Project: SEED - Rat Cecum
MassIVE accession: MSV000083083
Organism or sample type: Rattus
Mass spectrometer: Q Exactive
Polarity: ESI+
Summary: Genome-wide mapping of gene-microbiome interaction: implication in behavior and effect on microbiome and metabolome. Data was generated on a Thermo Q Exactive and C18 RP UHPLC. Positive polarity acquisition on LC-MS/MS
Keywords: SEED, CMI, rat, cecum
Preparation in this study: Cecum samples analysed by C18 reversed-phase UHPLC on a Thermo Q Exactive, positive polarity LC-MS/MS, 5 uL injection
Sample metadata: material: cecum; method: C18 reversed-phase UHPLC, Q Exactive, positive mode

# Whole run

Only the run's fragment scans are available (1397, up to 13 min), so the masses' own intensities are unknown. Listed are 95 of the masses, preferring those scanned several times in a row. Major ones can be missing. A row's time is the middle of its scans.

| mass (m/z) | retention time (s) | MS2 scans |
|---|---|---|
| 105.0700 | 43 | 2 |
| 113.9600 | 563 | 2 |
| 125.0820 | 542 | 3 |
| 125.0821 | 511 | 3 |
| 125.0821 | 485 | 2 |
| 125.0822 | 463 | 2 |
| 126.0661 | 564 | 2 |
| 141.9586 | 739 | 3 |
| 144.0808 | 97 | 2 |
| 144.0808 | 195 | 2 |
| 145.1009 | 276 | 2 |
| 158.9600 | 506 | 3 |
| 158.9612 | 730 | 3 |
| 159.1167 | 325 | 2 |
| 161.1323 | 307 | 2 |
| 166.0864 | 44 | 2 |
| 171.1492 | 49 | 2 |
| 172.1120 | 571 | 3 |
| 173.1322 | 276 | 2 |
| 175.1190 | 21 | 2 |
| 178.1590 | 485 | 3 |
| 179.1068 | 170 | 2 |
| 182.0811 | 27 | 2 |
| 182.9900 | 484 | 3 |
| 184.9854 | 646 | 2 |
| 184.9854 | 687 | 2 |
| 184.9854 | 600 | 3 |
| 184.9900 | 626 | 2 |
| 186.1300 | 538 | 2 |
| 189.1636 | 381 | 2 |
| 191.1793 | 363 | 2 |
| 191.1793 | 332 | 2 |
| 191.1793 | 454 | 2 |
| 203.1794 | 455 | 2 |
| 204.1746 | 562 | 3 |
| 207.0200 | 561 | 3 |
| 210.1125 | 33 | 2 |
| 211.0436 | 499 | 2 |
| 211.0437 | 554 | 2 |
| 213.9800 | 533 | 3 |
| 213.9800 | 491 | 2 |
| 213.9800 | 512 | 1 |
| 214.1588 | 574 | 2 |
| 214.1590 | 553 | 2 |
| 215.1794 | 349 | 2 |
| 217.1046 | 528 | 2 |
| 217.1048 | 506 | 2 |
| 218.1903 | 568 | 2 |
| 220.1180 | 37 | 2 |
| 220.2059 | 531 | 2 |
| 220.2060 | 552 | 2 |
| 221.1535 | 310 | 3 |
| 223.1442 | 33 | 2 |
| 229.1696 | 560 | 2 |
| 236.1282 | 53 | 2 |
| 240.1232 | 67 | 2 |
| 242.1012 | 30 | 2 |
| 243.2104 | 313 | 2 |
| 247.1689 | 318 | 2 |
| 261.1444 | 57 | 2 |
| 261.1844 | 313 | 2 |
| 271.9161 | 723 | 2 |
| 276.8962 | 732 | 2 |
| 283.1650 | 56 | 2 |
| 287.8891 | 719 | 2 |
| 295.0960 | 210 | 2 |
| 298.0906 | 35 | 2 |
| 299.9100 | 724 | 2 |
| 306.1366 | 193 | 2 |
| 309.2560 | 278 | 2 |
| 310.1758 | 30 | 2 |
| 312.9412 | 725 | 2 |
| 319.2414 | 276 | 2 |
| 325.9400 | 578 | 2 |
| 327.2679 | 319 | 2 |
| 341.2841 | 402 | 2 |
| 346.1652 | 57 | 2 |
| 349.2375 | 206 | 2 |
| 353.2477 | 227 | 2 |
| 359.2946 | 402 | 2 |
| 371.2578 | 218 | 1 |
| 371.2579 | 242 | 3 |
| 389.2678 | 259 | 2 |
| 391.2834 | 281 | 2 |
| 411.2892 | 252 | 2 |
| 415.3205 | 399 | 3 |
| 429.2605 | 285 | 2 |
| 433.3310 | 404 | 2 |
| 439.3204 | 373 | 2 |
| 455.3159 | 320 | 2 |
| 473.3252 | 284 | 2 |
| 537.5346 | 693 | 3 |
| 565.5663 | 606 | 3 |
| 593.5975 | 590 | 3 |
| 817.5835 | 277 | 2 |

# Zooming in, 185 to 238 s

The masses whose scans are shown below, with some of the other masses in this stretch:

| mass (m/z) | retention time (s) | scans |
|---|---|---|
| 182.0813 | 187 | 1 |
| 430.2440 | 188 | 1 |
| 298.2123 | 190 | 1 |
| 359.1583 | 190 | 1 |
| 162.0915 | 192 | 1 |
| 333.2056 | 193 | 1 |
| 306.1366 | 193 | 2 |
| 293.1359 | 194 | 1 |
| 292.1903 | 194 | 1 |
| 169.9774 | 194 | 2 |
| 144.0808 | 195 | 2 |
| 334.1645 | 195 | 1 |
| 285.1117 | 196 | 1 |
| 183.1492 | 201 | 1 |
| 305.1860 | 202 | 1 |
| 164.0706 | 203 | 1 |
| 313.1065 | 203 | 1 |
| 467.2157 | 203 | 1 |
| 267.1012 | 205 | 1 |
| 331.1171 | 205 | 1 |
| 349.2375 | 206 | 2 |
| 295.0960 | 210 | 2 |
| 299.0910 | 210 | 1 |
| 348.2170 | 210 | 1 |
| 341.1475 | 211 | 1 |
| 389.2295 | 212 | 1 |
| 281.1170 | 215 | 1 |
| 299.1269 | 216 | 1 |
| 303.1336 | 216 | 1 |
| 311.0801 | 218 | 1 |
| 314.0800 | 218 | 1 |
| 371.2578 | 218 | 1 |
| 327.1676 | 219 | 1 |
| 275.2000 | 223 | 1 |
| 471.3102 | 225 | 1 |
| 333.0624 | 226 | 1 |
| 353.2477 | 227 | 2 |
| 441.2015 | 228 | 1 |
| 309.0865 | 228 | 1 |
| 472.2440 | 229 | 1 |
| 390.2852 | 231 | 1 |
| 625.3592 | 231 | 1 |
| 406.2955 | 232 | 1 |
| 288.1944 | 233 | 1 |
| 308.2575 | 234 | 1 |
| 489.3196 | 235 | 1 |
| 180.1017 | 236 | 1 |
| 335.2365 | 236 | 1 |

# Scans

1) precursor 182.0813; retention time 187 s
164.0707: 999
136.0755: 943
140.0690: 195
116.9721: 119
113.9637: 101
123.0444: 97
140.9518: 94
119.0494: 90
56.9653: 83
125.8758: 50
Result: Ion C9H12NO3+, likely [M+H]+ of C9H11NO3; structure open.
Assigned peaks: m/z 119.0494 C8H7O+ (CH5NO2 lost) | m/z 123.0444 C7H7O2+ (C2H5NO lost) | m/z 136.0755 C8H10NO+ (CH2O2 lost) | m/z 164.0707 C9H10NO2+ (H2O lost)
Candidates for C9H11NO3 [M+H]+, with the chance of each: Tyrosine, NC(Cc1ccc(O)cc1)C(=O)O, p=13% | other, p=87%

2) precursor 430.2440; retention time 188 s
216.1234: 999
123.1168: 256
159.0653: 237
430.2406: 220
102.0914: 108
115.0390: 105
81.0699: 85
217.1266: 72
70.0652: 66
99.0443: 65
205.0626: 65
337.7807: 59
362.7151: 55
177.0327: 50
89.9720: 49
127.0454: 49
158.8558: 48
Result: Likely COC(=O)CCC(=O)OCCN1C(C)(C)CC(OC(=O)CCC(=O)OC)CC1(C)C (C21H35NO8, [M+H]+). Likely class: Carboxylic acids and derivatives.
Assigned peaks: m/z 70.0652 C4H8N+ | m/z 81.0699 C6H9+ | m/z 99.0443 C5H7O2+ | m/z 102.0914 C5H12NO+ | m/z 115.0390 C5H7O3+ from *C(=O)CCC(=O)OC | m/z 123.1168 C9H15+ | m/z 159.0653 C7H11O4+ from *CCOC(=O)CCC(=O)OC | m/z 216.1234 C10H18NO4+ | m/z 430.2406 C21H36NO8+ precursor
Candidates for C21H35NO8 [M+H]+, with the chance of each: COC(=O)CCC(=O)OCCN1C(C)(C)CC(OC(=O)CCC(=O)OC)CC1(C)C, p=76% | other, p=24%

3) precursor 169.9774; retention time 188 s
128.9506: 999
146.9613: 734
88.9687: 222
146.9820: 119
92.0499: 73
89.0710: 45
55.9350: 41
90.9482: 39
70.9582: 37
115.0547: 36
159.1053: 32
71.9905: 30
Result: Likely inorganic or metal-containing ion.

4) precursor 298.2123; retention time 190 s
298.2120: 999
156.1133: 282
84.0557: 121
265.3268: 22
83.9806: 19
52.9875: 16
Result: Candidate ion formulas, none certain: C15H28N3O3+, score 0.44. Fragments with one fitting formula: 156.1133 C7H14N3O+, 84.0557 C3H6N3+.

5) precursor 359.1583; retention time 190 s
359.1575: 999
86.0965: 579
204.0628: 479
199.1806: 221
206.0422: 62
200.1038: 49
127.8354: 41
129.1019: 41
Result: Ion C17H24N2NaO5+, likely [M+Na]+ of C17H24N2O5; structure open. This scan alone may not settle the call.
Assigned peaks: m/z 86.0965 C5H12N+ | m/z 129.1019 C6H13N2O+ | m/z 200.1038 C11H15NNaO+ | m/z 204.0628 C9H11NNaO3+ | m/z 206.0422 C8H9NNaO4+ | m/z 359.1575 C17H24N2NaO5+ precursor

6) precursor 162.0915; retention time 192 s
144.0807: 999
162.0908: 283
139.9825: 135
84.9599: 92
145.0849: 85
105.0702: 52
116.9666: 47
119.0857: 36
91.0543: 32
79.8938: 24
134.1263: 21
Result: Likely Indole-3-ethanol, OCCc1c[nH]c2ccccc12 (C10H11NO, [M+H]+). Likely class: Indoles and derivatives.
Assigned peaks: m/z 105.0702 C8H9+ (C2H3NO lost) | m/z 144.0807 C10H10N+ (H2O lost) | m/z 162.0908 C10H12NO+ precursor
Candidates for C10H11NO [M+H]+, with the chance of each: Indole-3-ethanol, OCCc1c[nH]c2ccccc12, p=72% | other, p=28%

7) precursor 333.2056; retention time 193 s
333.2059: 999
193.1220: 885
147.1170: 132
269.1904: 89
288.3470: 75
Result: Ion C20H29O4+, likely [M+H]+ of C20H28O4; structure open.
Assigned peaks: m/z 147.1170 C11H15+ | m/z 193.1220 C12H17O2+ | m/z 269.1904 C19H25O+ (CH2O2 + H2O lost) | m/z 333.2059 C20H29O4+ precursor
Candidates for C20H28O4 [M+H]+, with the chance of each: CCC=CCC1C(=O)CCC1CC(=O)OC1=CC(=O)C(C)(C)CC1, p=41% | other, p=59%

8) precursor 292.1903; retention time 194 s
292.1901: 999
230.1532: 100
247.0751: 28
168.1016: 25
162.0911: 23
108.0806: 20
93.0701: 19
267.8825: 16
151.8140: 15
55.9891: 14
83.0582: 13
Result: Ion formula probably C17H26NO3+. This scan alone may not settle the call.
Assigned peaks: m/z 93.0701 C7H9+ | m/z 108.0806 C7H10N+ | m/z 162.0911 C10H12NO+ | m/z 168.1016 C9H14NO2+ | m/z 230.1532 C15H20NO+ (C2H6O2 lost) | m/z 292.1901 C17H26NO3+ precursor

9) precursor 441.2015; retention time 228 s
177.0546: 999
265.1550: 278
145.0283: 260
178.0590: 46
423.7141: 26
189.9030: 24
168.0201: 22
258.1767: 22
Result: [M+H]+ of C24H28N2O6: Diferuloyl putrescine, COc1cc(C=CC(=O)NCCCCNC(=O)C=Cc2ccc(O)c(OC)c2)ccc1O. Likely class: Cinnamic acids and derivatives.
Assigned peaks: m/z 145.0283 C9H5O2+ | m/z 177.0546 C10H9O3+ feruloyl acylium | m/z 265.1550 C14H21N2O3+ from *NCCCCNC(=O)C=Cc1ccc(O)c(OC)c1
Candidates for C24H28N2O6 [M+H]+, with the chance of each: Diferuloyl putrescine, COc1cc(C=CC(=O)NCCCCNC(=O)C=Cc2ccc(O)c(OC)c2)ccc1O, p=94% | other, p=6%

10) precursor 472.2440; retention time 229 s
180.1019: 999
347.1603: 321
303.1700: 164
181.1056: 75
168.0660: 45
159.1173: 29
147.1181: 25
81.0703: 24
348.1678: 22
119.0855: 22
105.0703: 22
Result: Candidate ion formulas, none certain: C25H34N3O6+, score 0.52. The first would be C25H33N3O6 as [M+H]+. Under C25H34N3O6+: peaks explained: 347.1603 C18H23N2O5+, 303.1700 C17H23N2O3+, 180.1019 C10H14NO2+, 168.0660 C8H10NO3+.

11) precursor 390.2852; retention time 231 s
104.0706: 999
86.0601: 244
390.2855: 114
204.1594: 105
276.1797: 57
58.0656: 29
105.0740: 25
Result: Candidate ion formulas, none certain: C20H40NO6+, score 0.88. Under C20H40NO6+: assigned product ions: 276.1797 C13H26NO5+, 204.1594 C10H22NO3+, 104.0706 C4H10NO2+, 86.0601 C4H8NO+.

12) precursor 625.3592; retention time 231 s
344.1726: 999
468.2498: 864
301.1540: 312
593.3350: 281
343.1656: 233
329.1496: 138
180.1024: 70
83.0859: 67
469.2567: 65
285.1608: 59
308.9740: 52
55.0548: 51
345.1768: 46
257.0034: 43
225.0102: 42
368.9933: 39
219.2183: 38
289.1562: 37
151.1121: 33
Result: Ion C34H49N4O7+, likely [M+H]+ of C34H48N4O7; structure open. Likely class: Tetrapyrroles and derivatives.
Assigned peaks: m/z 55.0548 C4H7+ | m/z 83.0859 C6H11+ | m/z 180.1024 C10H14NO2+ | m/z 285.1608 C17H21N2O2+ | m/z 301.1540 C17H21N2O3+ | m/z 329.1496 C18H21N2O4+ | m/z 343.1656 C19H23N2O4+ | m/z 344.1726 C19H24N2O4+• | m/z 468.2498 C26H34N3O5+ | m/z 593.3350 C33H45N4O6+ (CH4O lost)

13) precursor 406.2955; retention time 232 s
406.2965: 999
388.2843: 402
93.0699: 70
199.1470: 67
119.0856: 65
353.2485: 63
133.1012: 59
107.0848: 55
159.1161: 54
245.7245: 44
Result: Composition C24H40NO4+; not identified further. Likely class: Steroids and steroid derivatives.
Assigned peaks: m/z 93.0699 C7H9+ | m/z 107.0848 C8H11+ | m/z 119.0856 C9H11+ | m/z 133.1012 C10H13+ | m/z 159.1161 C12H15+ | m/z 353.2485 C24H33O2+ (2 H2O + NH3 lost) | m/z 388.2843 C24H38NO3+ (H2O lost) | m/z 406.2965 C24H40NO4+ precursor
Candidates for C24H39NO4 [M+H]+, with the chance of each: CC(CCC(=O)O)C1CCC2C3NC(=O)CC4CC(O)CCC4(C)C3CCC12C, p=26% | CC(CCC(=O)O)C1CCC2C3C(O)CC4CC(N)CCC4(C)C3CC(=O)C12C, p=13% | CC(CCC(=O)O)C1CCC2C3CCC4CC(O)CCC4(C)C3CC(=O)NC12C, p=13% | CC(CCC(=O)O)C1CCC2C3C(=NO)CC4CC(O)CCC4(C)C3CCC12C, p=7% | CC(CCC(=O)O)C1CCC2C1(C)CCC1C3(C)CCC(O)CC3CC(=O)C12N, p=5% | other, p=36%

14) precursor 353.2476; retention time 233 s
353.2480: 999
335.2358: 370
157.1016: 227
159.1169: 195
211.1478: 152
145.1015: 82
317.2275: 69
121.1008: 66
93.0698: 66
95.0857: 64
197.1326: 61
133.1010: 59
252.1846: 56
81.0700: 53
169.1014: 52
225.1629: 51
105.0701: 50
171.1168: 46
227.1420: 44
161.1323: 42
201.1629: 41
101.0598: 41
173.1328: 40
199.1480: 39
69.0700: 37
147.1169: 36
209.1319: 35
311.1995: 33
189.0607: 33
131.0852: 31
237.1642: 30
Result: Ion formula probably C24H33O2+. May be an in-source fragment.
Assigned peaks: m/z 69.0700 C5H9+ | m/z 81.0700 C6H9+ | m/z 93.0698 C7H9+ | m/z 95.0857 C7H11+ | m/z 101.0598 C5H9O2+ | m/z 105.0701 C8H9+ | m/z 121.1008 C9H13+ | m/z 131.0852 C10H11+ | m/z 133.1010 C10H13+ | m/z 145.1015 C11H13+ | m/z 147.1169 C11H15+ | m/z 157.1016 C12H13+ | m/z 159.1169 C12H15+ | m/z 161.1323 C12H17+ | m/z 169.1014 C13H13+ | m/z 171.1168 C13H15+ | m/z 173.1328 C13H17+ | m/z 197.1326 C15H17+ | m/z 199.1480 C15H19+ | m/z 201.1629 C15H21+ | m/z 209.1319 C16H17+ | m/z 211.1478 C16H19+ | m/z 225.1629 C17H21+ | m/z 227.1420 C16H19O+ | m/z 237.1642 C18H21+ | m/z 311.1995 C21H27O2+ (C3H6 lost) | m/z 317.2275 C24H29+ (2 H2O lost) | m/z 335.2358 C24H31O+ (H2O lost) | m/z 353.2480 C24H33O2+ precursor

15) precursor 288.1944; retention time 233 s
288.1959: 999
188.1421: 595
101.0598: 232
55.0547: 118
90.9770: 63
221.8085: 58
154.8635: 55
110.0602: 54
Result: Ion formula probably C18H26NO2+. This scan alone may not settle the call.

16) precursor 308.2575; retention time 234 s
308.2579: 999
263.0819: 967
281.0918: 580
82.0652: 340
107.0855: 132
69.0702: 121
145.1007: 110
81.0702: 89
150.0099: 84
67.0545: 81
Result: Fragments with one fitting formula: 107.0855 C8H11+, 82.0652 C5H8N+, 81.0702 C6H9+, 69.0702 C5H9+, 67.0545 C5H7+.

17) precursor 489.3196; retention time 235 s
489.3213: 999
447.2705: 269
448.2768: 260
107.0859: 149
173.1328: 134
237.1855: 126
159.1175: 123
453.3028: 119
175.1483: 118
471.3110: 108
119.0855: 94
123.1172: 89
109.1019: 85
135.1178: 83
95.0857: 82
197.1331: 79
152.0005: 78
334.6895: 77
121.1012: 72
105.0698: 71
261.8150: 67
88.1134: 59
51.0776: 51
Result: Ion formula probably C29H45O6+. This scan alone may not settle the call.
Assigned peaks: m/z 95.0857 C7H11+ | m/z 105.0698 C8H9+ | m/z 107.0859 C8H11+ | m/z 109.1019 C8H13+ | m/z 119.0855 C9H11+ | m/z 121.1012 C9H13+ | m/z 123.1172 C9H15+ | m/z 135.1178 C10H15+ | m/z 159.1175 C12H15+ | m/z 173.1328 C13H17+ | m/z 175.1483 C13H19+ | m/z 197.1331 C15H17+ | m/z 237.1855 C15H25O2+ | m/z 471.3110 C29H43O5+ (H2O lost) | m/z 489.3213 C29H45O6+ precursor

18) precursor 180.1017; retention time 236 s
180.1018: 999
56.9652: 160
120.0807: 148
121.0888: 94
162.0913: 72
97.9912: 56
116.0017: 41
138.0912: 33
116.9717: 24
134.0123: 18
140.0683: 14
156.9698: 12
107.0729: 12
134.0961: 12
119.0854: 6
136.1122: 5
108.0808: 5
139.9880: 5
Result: Composition C10H14NO2+; not identified further.
Assigned peaks: m/z 120.0807 C8H10N+ (C2H4O2 lost) | m/z 121.0888 C8H11N+• | m/z 134.0961 C9H12N+ (CH2O2 lost) | m/z 138.0912 C8H12NO+ (C2H2O lost) | m/z 162.0913 C10H12NO+ (H2O lost) | m/z 180.1018 C10H14NO2+ precursor

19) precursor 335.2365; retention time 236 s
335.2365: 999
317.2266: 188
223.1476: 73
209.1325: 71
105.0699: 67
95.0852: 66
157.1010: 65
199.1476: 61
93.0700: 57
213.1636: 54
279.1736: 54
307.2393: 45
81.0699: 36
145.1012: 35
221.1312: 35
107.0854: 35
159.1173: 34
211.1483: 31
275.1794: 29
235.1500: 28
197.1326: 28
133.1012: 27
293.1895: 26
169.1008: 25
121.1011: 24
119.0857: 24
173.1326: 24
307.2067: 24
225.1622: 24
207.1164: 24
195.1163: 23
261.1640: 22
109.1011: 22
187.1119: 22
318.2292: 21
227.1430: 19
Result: Ion formula probably C24H31O+.
Assigned peaks: m/z 81.0699 C6H9+ | m/z 93.0700 C7H9+ | m/z 95.0852 C7H11+ | m/z 105.0699 C8H9+ | m/z 107.0854 C8H11+ | m/z 109.1011 C8H13+ | m/z 119.0857 C9H11+ | m/z 121.1011 C9H13+ | m/z 133.1012 C10H13+ | m/z 145.1012 C11H13+ | m/z 157.1010 C12H13+ | m/z 159.1173 C12H15+ | m/z 169.1008 C13H13+ | m/z 173.1326 C13H17+ | m/z 187.1119 C13H15O+ | m/z 195.1163 C15H15+ | m/z 197.1326 C15H17+ | m/z 199.1476 C15H19+ | m/z 207.1164 C16H15+ | m/z 209.1325 C16H17+ | m/z 211.1483 C16H19+ | m/z 213.1636 C16H21+ | m/z 223.1476 C17H19+ | m/z 227.1430 C16H19O+ | m/z 261.1640 C20H21+ (C4H10O lost) | m/z 275.1794 C21H23+ (C3H8O lost) | m/z 279.1736 C20H23O+ (C4H8 lost) | m/z 293.1895 C21H25O+ (C3H6 lost) | m/z 307.2067 C22H27O+ (C2H4 lost) | m/z 317.2266 C24H29+ (H2O lost) | m/z 335.2365 C24H31O+ precursor

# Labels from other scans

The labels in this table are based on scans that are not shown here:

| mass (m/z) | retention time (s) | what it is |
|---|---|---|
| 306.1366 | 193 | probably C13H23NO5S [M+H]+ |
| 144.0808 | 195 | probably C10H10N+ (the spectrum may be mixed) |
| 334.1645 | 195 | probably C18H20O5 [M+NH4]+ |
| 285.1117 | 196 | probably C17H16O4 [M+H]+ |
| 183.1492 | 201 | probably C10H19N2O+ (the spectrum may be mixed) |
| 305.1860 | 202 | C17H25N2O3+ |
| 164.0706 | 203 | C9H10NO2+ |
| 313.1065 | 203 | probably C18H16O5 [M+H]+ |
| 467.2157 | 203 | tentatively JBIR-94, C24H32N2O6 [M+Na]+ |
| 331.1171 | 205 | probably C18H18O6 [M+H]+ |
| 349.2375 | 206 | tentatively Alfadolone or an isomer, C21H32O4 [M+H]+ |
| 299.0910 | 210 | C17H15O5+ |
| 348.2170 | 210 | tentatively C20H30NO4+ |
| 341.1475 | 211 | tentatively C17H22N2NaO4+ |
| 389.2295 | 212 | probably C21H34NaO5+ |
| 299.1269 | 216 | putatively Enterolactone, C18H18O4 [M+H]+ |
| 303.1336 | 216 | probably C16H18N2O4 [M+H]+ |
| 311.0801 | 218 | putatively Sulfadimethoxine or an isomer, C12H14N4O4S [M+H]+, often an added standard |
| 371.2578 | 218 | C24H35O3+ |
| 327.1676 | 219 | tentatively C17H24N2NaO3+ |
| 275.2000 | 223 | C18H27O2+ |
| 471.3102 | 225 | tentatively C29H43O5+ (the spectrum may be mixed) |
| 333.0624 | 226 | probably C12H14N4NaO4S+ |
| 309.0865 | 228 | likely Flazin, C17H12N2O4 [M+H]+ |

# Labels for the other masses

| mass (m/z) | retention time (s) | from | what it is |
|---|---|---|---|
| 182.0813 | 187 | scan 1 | probably C9H11NO3 [M+H]+ |
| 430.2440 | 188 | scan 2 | likely COC(=O)CCC(=O)OCCN1C(C)(C)CC(OC(=O)CCC(=O)OC)CC1(C)C, C21H35NO8 [M+H]+, usually a lab contaminant |
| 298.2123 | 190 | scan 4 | unassigned |
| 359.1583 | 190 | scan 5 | probably C17H24N2O5 [M+Na]+ |
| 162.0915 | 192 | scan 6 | likely Indole-3-ethanol, C10H11NO [M+H]+ |
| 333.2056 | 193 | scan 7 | probably C20H28O4 [M+H]+ |
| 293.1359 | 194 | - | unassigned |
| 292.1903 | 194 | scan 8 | tentatively C17H26NO3+ |
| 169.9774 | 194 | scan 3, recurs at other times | probably an inorganic or metal-containing ion (perhaps background, or a peak's tail) |
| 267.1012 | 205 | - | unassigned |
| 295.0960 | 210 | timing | probably [M+H-2H2O]+ of the molecule that gives 331.1171 (C18H18O6) |
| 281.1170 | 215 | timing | probably [M+H-H2O]+ of the molecule that gives 299.1269 (putatively Enterolactone) |
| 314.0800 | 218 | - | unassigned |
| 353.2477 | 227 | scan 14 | tentatively C24H33O2+ |
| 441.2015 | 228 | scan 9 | Diferuloyl putrescine, C24H28N2O6 [M+H]+ |
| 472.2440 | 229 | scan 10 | unassigned |
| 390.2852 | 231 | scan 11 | unassigned |
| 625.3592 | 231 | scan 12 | probably C34H48N4O7 [M+H]+ |
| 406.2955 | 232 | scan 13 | C24H40NO4+ |
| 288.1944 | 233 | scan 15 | tentatively C18H26NO2+ |
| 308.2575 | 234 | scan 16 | unassigned |
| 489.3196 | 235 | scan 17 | tentatively C29H45O6+ |
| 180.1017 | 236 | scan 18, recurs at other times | C10H14NO2+ (perhaps background, or a peak's tail) |
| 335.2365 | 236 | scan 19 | tentatively C24H31O+ |

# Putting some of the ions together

- At 205 s, 2 masses probably come from one molecule, C18H18O6: 331.1171 [M+H]+ and 295.0960 [M+H-2H2O]+.
- At 216 s, 2 masses probably come from one molecule, putatively Enterolactone (C18H18O4): 299.1269 [M+H]+ and 281.1170 [M+H-H2O]+.